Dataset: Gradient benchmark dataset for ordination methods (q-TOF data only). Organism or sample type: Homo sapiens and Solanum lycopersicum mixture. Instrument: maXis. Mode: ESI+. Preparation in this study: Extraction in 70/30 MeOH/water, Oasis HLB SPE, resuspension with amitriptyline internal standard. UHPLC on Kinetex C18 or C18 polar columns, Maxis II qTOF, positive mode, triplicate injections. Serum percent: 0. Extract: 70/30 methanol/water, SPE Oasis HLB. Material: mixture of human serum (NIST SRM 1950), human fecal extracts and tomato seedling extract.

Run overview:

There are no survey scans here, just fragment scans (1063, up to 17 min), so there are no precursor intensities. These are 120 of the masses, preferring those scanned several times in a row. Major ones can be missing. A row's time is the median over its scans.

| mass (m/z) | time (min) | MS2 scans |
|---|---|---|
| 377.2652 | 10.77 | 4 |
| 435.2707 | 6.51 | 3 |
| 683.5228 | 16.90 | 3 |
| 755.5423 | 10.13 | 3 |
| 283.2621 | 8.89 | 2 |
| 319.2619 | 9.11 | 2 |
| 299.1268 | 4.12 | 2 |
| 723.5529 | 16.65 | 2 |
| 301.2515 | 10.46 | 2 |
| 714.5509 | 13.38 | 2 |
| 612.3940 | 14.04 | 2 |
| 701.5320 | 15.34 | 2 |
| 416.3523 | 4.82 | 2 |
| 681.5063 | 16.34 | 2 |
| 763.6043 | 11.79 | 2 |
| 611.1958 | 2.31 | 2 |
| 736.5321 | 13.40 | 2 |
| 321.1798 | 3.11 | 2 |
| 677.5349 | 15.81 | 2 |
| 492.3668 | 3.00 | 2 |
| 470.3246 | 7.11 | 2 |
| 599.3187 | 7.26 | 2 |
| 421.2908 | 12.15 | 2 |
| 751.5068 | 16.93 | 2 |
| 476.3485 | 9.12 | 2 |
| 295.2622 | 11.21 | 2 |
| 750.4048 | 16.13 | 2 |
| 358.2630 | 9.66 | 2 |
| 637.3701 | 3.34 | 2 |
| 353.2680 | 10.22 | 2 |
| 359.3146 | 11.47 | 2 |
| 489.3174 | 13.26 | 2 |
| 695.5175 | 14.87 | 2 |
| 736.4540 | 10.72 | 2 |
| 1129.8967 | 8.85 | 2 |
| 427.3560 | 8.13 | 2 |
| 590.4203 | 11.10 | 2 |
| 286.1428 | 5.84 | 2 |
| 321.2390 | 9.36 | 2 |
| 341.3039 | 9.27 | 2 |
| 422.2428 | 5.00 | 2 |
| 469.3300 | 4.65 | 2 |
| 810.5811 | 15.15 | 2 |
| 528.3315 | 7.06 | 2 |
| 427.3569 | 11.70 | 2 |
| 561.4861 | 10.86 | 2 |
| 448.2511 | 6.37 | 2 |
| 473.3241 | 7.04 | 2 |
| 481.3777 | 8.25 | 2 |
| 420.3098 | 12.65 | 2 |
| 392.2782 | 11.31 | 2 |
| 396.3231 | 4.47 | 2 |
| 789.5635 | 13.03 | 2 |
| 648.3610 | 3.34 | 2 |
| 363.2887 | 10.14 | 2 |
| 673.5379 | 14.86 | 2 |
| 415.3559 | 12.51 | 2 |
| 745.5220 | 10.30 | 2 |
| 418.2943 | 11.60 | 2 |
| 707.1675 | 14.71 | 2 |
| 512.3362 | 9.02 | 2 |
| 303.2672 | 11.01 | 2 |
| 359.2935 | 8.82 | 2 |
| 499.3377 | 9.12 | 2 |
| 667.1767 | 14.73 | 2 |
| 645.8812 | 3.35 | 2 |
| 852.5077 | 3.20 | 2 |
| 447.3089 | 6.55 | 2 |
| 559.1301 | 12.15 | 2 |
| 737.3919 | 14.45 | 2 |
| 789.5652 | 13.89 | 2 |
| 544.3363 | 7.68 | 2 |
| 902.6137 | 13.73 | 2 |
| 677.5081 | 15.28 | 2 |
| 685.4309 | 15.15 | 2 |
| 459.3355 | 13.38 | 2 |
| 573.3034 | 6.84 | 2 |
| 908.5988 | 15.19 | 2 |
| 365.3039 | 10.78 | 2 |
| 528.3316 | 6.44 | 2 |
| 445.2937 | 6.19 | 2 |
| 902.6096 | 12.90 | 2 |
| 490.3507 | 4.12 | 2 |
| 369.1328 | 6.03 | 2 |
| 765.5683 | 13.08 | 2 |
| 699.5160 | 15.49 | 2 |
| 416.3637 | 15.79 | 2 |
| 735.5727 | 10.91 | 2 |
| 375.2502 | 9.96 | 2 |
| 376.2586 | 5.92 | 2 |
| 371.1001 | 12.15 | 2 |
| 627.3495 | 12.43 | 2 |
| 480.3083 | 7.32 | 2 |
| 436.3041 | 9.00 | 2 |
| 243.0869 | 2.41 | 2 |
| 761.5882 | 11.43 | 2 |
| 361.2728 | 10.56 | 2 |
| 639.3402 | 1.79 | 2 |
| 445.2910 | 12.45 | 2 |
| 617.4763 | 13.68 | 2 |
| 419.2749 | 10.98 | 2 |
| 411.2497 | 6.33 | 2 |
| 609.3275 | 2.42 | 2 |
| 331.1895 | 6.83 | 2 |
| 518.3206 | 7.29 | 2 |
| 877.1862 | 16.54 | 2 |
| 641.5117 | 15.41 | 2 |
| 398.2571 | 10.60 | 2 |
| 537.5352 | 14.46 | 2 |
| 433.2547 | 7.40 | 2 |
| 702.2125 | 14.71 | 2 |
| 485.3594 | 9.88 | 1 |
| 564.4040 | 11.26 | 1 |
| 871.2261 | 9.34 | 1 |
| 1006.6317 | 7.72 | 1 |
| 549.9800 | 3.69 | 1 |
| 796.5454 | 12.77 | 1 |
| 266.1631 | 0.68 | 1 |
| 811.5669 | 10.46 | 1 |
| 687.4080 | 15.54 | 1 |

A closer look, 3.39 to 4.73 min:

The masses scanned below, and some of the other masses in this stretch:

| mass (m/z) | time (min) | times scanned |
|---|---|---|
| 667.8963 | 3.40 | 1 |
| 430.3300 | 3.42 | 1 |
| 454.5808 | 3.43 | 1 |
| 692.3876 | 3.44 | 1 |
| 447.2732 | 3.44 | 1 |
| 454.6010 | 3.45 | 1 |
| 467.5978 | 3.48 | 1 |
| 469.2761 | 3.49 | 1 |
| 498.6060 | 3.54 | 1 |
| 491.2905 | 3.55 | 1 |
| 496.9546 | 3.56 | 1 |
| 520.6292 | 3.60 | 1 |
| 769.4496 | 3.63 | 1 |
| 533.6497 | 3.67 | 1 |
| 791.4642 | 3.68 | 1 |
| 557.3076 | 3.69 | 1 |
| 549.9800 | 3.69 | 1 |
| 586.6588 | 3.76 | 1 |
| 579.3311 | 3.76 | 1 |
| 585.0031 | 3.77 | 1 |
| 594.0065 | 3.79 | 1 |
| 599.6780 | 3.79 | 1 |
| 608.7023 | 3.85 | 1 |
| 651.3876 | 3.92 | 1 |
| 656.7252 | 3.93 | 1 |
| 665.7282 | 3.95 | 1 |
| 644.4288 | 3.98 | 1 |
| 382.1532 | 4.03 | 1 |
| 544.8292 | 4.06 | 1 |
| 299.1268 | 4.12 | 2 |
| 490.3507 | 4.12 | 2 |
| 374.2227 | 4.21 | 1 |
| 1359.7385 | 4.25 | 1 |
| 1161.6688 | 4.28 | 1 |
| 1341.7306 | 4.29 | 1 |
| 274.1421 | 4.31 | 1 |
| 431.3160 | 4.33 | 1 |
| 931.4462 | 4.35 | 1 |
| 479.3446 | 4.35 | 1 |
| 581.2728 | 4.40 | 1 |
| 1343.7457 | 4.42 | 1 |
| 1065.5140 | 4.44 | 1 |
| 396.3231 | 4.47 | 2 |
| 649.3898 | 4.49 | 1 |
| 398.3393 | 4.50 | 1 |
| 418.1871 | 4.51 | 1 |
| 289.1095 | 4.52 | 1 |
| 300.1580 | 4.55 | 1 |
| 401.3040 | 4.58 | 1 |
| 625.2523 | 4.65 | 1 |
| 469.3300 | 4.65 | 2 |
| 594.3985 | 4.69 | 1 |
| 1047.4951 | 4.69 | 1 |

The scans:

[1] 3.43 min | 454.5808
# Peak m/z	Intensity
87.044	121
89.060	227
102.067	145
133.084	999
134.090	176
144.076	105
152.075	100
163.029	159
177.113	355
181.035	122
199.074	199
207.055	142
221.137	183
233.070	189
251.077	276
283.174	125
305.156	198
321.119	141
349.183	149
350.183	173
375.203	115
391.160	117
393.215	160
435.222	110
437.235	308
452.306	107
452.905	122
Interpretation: Small ions: 144.076 C5H10N3O2+, 87.044 C4H7O2+. No formula scored well. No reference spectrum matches.

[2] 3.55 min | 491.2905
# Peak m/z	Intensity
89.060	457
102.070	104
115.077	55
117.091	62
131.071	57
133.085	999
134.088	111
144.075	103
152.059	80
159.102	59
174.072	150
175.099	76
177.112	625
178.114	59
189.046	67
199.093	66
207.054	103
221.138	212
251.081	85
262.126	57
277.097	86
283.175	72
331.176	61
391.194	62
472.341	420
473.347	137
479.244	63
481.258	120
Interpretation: Small ions: 117.091 C6H13O2+, 89.060 C4H9O2+. No formula scored well. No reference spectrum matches.

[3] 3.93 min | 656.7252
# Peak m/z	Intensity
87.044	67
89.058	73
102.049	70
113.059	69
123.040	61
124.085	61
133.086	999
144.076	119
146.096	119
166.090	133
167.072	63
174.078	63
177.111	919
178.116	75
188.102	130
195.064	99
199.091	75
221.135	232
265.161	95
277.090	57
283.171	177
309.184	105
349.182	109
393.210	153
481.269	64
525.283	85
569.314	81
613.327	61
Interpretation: Small ions: 146.096 C10H12N+, 144.076 C5H10N3O2+, 133.086 C6H13O3+, 113.059 C6H9O2+, 87.044 C4H7O2+. No formula scored well. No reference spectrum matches.

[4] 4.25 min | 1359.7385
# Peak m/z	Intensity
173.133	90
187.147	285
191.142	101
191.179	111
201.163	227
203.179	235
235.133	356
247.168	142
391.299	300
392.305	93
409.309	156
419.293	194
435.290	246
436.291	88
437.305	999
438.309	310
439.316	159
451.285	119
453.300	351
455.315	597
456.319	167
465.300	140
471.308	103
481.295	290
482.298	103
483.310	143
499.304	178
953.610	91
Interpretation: [M+H]+ of C72H110O24; probably Coreanoside F1, CC1CCC2(C(=O)OC3OC(CO)C(O)C(O)C3O)CCC3(C)C(=CCC4C5(C)CC(O)C(O)C(C)(C(=O)OC6C(O)CC7(C)C(CCC8(C)C7CC=C7C9C(C(=O)OC%10OC(CO)C(O)C(O)C%10O)(CCC(C)C9(C)O)CCC78C)C6(CO)C(=O)O)C5CCC43C)C2C1(C)O or a near isomer.
Chance of each structure for C72H110O24 [M+H]+: 0.19 Coreanoside F1, CC1CCC2(C(=O)OC3OC(CO)C(O)C(O)C3O)CCC3(C)C(=CCC4C5(C)CC(O)C(O)C(C)(C(=O)OC6C(O)CC7(C)C(CCC8(C)C7CC=C7C9C(C(=O)OC%10OC(CO)C(O)C(O)C%10O)(CCC(C)C9(C)O)CCC78C)C6(CO)C(=O)O)C5CCC43C)C2C1(C)O; 0.07 CC1(C)CCC2(C(=O)OC3OC(CO)C(O)C(O)C3O)CCC3(C)C(=CCC4C5(C)CC(O)C(O)C(C)(C(=O)OC6C(O)CC7(C)C(CCC8(C)C7CC=C7C9C(O)C(C)(C)CCC9(C(=O)OC9OC(CO)C(O)C(O)C9O)CCC78C)C6(CO)C(=O)O)C5CCC43C)C2C1O; 0.74 other
Peak assignments: 187.147 C14H19+; 191.142 C13H19O+; 191.179 C14H23+; 201.163 C15H21+; 203.179 C15H23+; 235.133 C14H19O3+; 247.168 C16H23O2+; 391.299 C28H39O+; 409.309 C28H41O2+; 419.293 C29H39O2+; 435.290 C29H39O3+; 437.305 C29H41O3+; 451.285 C29H39O4+; 453.300 C29H41O4+; 455.315 C29H43O4+; 465.300 C30H41O4+; 471.308 C29H43O5+; 481.295 C30H41O5+; 483.310 C30H43O5+; 499.304 C30H43O6+; 953.610 C59H85O10+

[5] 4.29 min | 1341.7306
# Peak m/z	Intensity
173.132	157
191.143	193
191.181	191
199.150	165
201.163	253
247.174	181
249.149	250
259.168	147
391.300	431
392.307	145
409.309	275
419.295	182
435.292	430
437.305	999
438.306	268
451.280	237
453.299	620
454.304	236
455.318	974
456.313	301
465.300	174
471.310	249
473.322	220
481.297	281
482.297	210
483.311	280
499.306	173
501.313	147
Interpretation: Comes out with scan 4, and together they fit one molecule, C72H110O24, as [M+H]+ there and [M+H-H2O]+ here. Without that clue: Tentatively CC1(C)CCC2(C(=O)OC3OC(CO)C(O)C(O)C3O)CCC3(C)C(=CCC4C5(C)CC(O)C(O)C(C)(C(=O)OC6C(O)CC7(C)C(CCC8(C)C7CC=C7C9C(O)C(C)(C)CCC9(C(=O)OC9OC(CO)C(O)C(O)C9O)CCC78C)C6(CO)C(=O)O)C5CCC43C)C2C1O or a related isomer (C72H110O24, [M+H-H2O]+).
Peak assignments: 173.132 C13H17+; 191.143 C13H19O+; 201.163 C15H21+; 249.149 C15H21O3+; 259.168 C17H23O2+; 391.300 C28H39O+; 392.307 C28H40O+•; 409.309 C28H41O2+; 419.295 C29H39O2+; 437.305 C29H41O3+; 453.299 C29H41O4+; 465.300 C30H41O4+; 471.310 C29H43O5+; 482.297 C37H38+•; 483.311 C30H43O5+; 499.306 C30H43O6+; 501.313 C37H41O+

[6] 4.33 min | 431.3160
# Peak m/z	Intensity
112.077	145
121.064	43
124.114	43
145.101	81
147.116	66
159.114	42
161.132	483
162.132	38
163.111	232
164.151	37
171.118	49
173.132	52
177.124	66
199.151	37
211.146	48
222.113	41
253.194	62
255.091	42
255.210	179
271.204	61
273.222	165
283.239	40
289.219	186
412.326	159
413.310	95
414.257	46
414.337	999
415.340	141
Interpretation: Tentative composition C27H43O4+. This scan alone may not settle the call. Some main peaks are unassigned, so the spectrum may be mixed.

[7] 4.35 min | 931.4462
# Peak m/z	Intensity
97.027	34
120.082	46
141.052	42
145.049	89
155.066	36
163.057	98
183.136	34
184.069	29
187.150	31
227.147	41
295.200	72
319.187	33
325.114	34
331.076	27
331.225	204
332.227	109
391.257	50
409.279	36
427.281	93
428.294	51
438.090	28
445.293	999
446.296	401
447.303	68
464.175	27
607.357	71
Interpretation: Tentative composition C45H71O20+. This scan alone may not settle the call.
Chance of each structure for C45H70O20 [M+H]+: 0.27 CC1CCC2(OC1)OC1CC3C4CCC5CC(OC6OC(CO)C(OC7OC(CO)C(O)C(O)C7OC7OC(CO)C(O)C(O)C7O)C(O)C6O)C(O)CC5(C)C4=CC(=O)C3(C)C1C2C; 0.73 other
Peak assignments: 145.049 C6H9O4+; 331.225 C21H31O3+; 445.293 C27H41O5+; 447.303 C34H39+

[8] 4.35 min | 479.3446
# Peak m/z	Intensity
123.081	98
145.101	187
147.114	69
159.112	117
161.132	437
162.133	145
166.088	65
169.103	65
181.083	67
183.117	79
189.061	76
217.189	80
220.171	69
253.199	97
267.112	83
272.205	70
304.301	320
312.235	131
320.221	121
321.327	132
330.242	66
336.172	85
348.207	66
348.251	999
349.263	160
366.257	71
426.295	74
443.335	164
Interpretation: Tentative composition C25H48N2NaO5+.
Peak assignments: 123.081 C8H11O+; 145.101 C11H13+; 159.112 C7H15N2O2+; 161.132 C12H17+; 181.083 C8H14NaO3+; 183.117 C14H15+; 321.327 C21H41N2+; 348.251 C19H35NNaO3+

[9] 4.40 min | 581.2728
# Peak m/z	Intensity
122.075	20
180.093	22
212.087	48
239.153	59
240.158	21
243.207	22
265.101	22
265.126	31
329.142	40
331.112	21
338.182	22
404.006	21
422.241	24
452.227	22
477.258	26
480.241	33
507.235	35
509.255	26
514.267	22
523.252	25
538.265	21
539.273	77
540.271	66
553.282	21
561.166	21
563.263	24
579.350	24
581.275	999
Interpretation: C27H34FN10O4+ fits the precursor's mass; [M+H]+ of C27H33FN10O4. Structure not assigned.
Peak assignments: 180.093 C9H11FN3+; 212.087 C14H11FN+; 239.153 C16H19N2+; 243.207 C13H27N2O2+; 523.252 C24H31N10O4+ (C3H3F lost); 539.273 C26H34FN9O3+•; 540.271 C25H33FN10O3+•; 563.263 C27H32FN10O3+ (H2O lost); 581.275 C27H34FN10O4+ (precursor)

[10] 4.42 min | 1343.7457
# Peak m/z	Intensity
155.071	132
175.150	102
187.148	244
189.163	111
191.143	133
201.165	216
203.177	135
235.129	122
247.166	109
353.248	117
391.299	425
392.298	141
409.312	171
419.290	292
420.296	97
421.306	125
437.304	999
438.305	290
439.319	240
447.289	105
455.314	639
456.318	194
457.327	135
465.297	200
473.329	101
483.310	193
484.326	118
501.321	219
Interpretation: Likely formula C72H110O23 ([M+H]+, ion C72H111O23+).
Chance of each structure for C72H110O23 [M+H]+: 0.18 CC1CCC2(C(=O)OC3OC(CO)C(O)C(O)C3O)CCC3(C)C(=CCC4C5(C)CC(O)C(O)C(C)(C(=O)OC6C(O)CC7(C)C(CCC8(C)C7CC=C7C9C(C(=O)OC%10OC(CO)C(O)C(O)C%10O)(CCC(C)C9(C)O)CCC78C)C6(C)C(=O)O)C5CCC43C)C2C1(C)O; 0.10 CC1CCC2(C(=O)OC3OC(CO)C(O)C(O)C3O)CCC3(C)C(=CCC4C5(C)CC(O)C(OC(=O)C6(C)C(O)C(O)CC7(C)C6CCC6(C)C7CC=C7C8C(O)C(C)(C)CCC8(C(=O)OC8OC(CO)C(O)C(O)C8O)CCC76C)C(C)(C(=O)O)C5CCC43C)C2C1(C)O; 0.05 CC1CCC2(C(=O)OC3OC(CO)C(O)C(O)C3O)CCC3(C)C(=CCC4C5(C)CC(O)C(O)C(C)(C(=O)OC6C(O)CC7(C)C(CCC8(C)C7CC=C7C9C(O)C(C)(C)CCC9(C(=O)OC9OC(CO)C(O)C(O)C9O)CCC78C)C6(C)C(=O)O)C5CCC43C)C2C1(C)O; 0.67 other
Peak assignments: 155.071 C8H11O3+; 187.148 C14H19+; 189.163 C14H21+; 191.143 C13H19O+; 353.248 C24H33O2+; 391.299 C28H39O+; 437.304 C29H41O3+; 439.319 C29H43O3+; 447.289 C30H39O3+; 455.314 C29H43O4+; 483.310 C30H43O5+; 501.321 C30H45O6+

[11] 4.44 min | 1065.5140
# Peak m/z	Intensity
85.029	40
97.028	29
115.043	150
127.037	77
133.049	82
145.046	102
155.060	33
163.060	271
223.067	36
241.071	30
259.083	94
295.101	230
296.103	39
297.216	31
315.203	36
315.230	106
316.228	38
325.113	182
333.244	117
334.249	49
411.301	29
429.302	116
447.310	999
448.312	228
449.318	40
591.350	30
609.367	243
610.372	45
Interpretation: Likely formula C50H80O24 ([M+H]+, ion C50H81O24+).
Chance of each structure for C50H80O24 [M+H]+: 0.10 CC1CCC2(OC1)OC1CC3C4CCC5CC(OC6OC(CO)C(OC7OC(CO)C(O)C(OC8OCC(O)C(O)C8O)C7OC7OC(CO)C(O)C(O)C7O)C(O)C6O)C(O)CC5(C)C4CC(=O)C3(C)C1C2C; 0.04 CC1CCC2(OC1)OC1CC3C4CC(O)C5CC(OC6OC(CO)C(OC7OC(CO)C(OC8OCC(O)C(O)C8O)C(O)C7OC7OC(CO)C(O)C(O)C7O)C(O)C6O)CCC5(C)C4CC(=O)C3(C)C1C2C; 0.03 CC1CCC2(OC1)OC1CC3C4CC(O)C5CC(OC6OC(CO)C(OC7OC(CO)C(O)C(OC8OCC(O)C(O)C8O)C7OC7OC(CO)C(O)C(O)C7O)C(O)C6O)CCC5(C)C4CC(=O)C3(C)C1C2C; 0.83 other
Peak assignments: 133.049 C5H9O4+; 163.060 C6H11O5+; 295.101 C11H19O9+; 315.230 C21H31O2+; 325.113 C12H21O10+; 447.310 C27H43O5+

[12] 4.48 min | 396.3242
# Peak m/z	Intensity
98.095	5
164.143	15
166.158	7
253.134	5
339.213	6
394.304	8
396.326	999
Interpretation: Ion formula C27H42NO+; adduct and structure open.
Peak assignments: 98.095 C6H12N+; 164.143 C11H18N+; 166.158 C11H20N+; 396.326 C27H42NO+ (precursor)

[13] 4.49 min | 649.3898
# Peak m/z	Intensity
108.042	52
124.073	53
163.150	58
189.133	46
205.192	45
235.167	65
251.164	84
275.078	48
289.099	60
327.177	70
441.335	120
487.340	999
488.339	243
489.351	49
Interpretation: Tentative composition C34H58NaO10+.
Peak assignments: 235.167 C13H24NaO2+; 251.164 C15H23O3+; 327.177 C15H28NaO6+

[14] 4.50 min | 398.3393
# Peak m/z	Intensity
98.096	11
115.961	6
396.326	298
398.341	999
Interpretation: Ion formula C27H44NO+; adduct and structure open.

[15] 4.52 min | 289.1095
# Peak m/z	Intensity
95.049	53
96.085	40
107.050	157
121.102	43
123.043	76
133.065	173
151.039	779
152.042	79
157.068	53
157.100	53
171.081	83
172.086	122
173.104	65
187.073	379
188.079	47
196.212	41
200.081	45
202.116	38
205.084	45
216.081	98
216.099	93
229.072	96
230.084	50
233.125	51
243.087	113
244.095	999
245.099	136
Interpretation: Small ions: 172.086 C10H10N3+, 95.049 C6H7O+. No formula scored well. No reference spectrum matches.

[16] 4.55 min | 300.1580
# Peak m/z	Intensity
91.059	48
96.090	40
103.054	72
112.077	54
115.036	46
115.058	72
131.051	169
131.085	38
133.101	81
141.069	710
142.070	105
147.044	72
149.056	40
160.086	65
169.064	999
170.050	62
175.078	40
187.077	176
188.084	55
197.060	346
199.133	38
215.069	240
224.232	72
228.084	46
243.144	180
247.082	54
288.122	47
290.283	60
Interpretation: Tentative formulas, best first: C18H22NO3+ 0.65. If right, neutral C18H21NO3, [M+H]+. Assuming C18H22NO3+: assigned product ions: 197.060 C13H9O2+, 169.064 C12H9O+, 147.044 C9H7O2+, 141.069 C11H9+, 133.101 C10H13+, 103.054 C8H7+. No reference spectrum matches.

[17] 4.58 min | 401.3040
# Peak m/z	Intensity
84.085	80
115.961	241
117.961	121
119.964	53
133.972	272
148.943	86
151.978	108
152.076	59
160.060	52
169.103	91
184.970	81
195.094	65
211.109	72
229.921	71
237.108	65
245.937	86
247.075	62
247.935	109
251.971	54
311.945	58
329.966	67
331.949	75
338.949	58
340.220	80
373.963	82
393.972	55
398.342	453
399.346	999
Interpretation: Tentative composition C26H41O3+. This scan alone may not settle the call. Some main peaks are unassigned, so the spectrum may be mixed.

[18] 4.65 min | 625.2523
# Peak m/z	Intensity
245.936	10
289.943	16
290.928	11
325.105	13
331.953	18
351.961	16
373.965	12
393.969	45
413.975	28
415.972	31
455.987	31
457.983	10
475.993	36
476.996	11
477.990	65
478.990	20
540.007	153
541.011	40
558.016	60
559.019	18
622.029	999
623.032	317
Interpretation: Tentative composition C36H37N2O8+. Some main peaks are unassigned, so the spectrum may be mixed.

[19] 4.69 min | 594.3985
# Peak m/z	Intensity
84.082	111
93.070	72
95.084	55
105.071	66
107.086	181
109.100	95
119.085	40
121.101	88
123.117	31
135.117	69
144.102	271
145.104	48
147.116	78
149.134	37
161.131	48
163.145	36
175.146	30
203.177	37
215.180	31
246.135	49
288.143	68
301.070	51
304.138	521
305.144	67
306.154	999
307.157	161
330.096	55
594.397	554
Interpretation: Small ions: 147.116 C11H15+, 144.102 C7H14NO2+, 135.117 C10H15+, 121.101 C9H13+, 109.100 C8H13+, 107.086 C8H11+, 93.070 C7H9+. No formula scored well. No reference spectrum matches.

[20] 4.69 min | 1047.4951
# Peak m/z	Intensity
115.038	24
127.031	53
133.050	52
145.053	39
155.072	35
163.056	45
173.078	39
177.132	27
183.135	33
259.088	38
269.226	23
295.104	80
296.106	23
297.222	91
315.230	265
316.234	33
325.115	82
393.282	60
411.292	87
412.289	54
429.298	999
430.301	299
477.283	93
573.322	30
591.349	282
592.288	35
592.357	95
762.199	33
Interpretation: Likely formula C50H78O23 ([M+H]+, ion C50H79O23+).
Peak assignments: 133.050 C5H9O4+; 297.222 C21H29O+; 315.230 C21H31O2+; 429.298 C27H41O4+; 477.283 C27H41O7+

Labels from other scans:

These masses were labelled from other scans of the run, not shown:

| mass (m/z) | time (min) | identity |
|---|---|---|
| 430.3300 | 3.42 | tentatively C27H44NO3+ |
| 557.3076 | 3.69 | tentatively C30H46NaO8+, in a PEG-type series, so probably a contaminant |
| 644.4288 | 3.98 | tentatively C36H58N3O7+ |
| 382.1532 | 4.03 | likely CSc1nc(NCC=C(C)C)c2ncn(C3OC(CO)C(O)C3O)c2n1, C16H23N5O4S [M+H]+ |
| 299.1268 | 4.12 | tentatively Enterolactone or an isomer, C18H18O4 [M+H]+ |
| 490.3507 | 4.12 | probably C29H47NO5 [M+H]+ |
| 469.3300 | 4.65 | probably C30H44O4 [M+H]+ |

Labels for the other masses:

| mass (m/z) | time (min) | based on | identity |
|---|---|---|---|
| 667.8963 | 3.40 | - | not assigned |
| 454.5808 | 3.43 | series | probably a PEG-type polymer or detergent, one of a series with steps of C2H4O |
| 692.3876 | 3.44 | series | probably a PEG-type polymer or detergent, one of a series with steps of C2H4O |
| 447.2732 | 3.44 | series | probably a PEG-type polymer or detergent, one of a series with steps of C2H4O |
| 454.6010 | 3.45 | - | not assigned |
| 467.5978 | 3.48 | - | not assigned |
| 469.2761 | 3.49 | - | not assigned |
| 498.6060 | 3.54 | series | probably a PEG-type polymer or detergent, one of a series with steps of C2H4O |
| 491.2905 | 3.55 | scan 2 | not assigned |
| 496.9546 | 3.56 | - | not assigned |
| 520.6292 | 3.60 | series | probably a PEG-type polymer or detergent, one of a series with steps of C2H4O |
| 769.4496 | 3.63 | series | probably a PEG-type polymer or detergent, one of a series with steps of C2H4O |
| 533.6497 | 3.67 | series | probably a PEG-type polymer or detergent, one of a series with steps of C2H4O |
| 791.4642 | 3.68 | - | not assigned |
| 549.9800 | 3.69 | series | probably a PEG-type polymer or detergent, one of a series with steps of C2H4O |
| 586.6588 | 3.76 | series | probably a PEG-type polymer or detergent, one of a series with steps of C2H4O |
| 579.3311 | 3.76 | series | probably a PEG-type polymer or detergent, one of a series with steps of C2H4O |
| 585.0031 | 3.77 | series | probably a PEG-type polymer or detergent, one of a series with steps of C2H4O |
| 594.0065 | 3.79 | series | probably a PEG-type polymer or detergent, one of a series with steps of C2H4O |
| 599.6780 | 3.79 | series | probably a PEG-type polymer or detergent, one of a series with steps of C2H4O |
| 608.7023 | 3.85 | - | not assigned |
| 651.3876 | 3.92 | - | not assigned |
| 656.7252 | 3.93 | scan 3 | not assigned |
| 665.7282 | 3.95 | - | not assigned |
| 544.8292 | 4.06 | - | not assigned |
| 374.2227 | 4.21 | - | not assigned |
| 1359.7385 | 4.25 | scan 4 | likely Coreanoside F1 or an isomer, C72H110O24 [M+H]+ |
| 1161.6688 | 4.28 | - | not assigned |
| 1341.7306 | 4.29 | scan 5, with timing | tentatively CC1(C)CCC2(C(=O)OC3OC(CO)C(O)C(O)C3O)CCC3(C)C(=CCC4C5(C)CC(O)C(O)C(C)(C(=O)OC6C(O)CC7(C)C(CCC8(C)C7CC=C7C9C(O)C(C)(C)CCC9(C(=O)OC9OC(CO)C(O)C(O)C9O)CCC78C)C6(CO)C(=O)O)C5CCC43C)C2C1O or an isomer, C72H110O24 [M+H-H2O]+, though it may just be [M+H-H2O]+ of the molecule that gives 1359.7385 (likely Coreanoside F1 or an isomer) |
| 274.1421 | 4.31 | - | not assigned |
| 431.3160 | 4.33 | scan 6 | tentatively C27H43O4+ (the spectrum may be mixed) |
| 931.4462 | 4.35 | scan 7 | tentatively C45H71O20+ |
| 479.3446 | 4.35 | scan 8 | tentatively C25H48N2NaO5+ |
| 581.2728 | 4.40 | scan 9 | probably C27H33FN10O4 [M+H]+ |
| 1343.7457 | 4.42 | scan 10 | probably C72H110O23 [M+H]+ |
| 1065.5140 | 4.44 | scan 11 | probably C50H80O24 [M+H]+ |
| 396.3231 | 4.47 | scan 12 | C27H42NO+ |
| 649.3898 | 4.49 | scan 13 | tentatively C34H58NaO10+ |
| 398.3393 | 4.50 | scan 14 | probably C27H44NO+ |
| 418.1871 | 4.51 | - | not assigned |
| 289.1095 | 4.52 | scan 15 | not assigned |
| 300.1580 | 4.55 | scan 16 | not assigned |
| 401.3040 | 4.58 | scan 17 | tentatively C26H41O3+ (the spectrum may be mixed) |
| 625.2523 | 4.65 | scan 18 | tentatively C36H37N2O8+ (the spectrum may be mixed) |
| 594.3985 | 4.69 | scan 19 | not assigned |
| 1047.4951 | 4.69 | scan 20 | probably C50H78O23 [M+H]+ |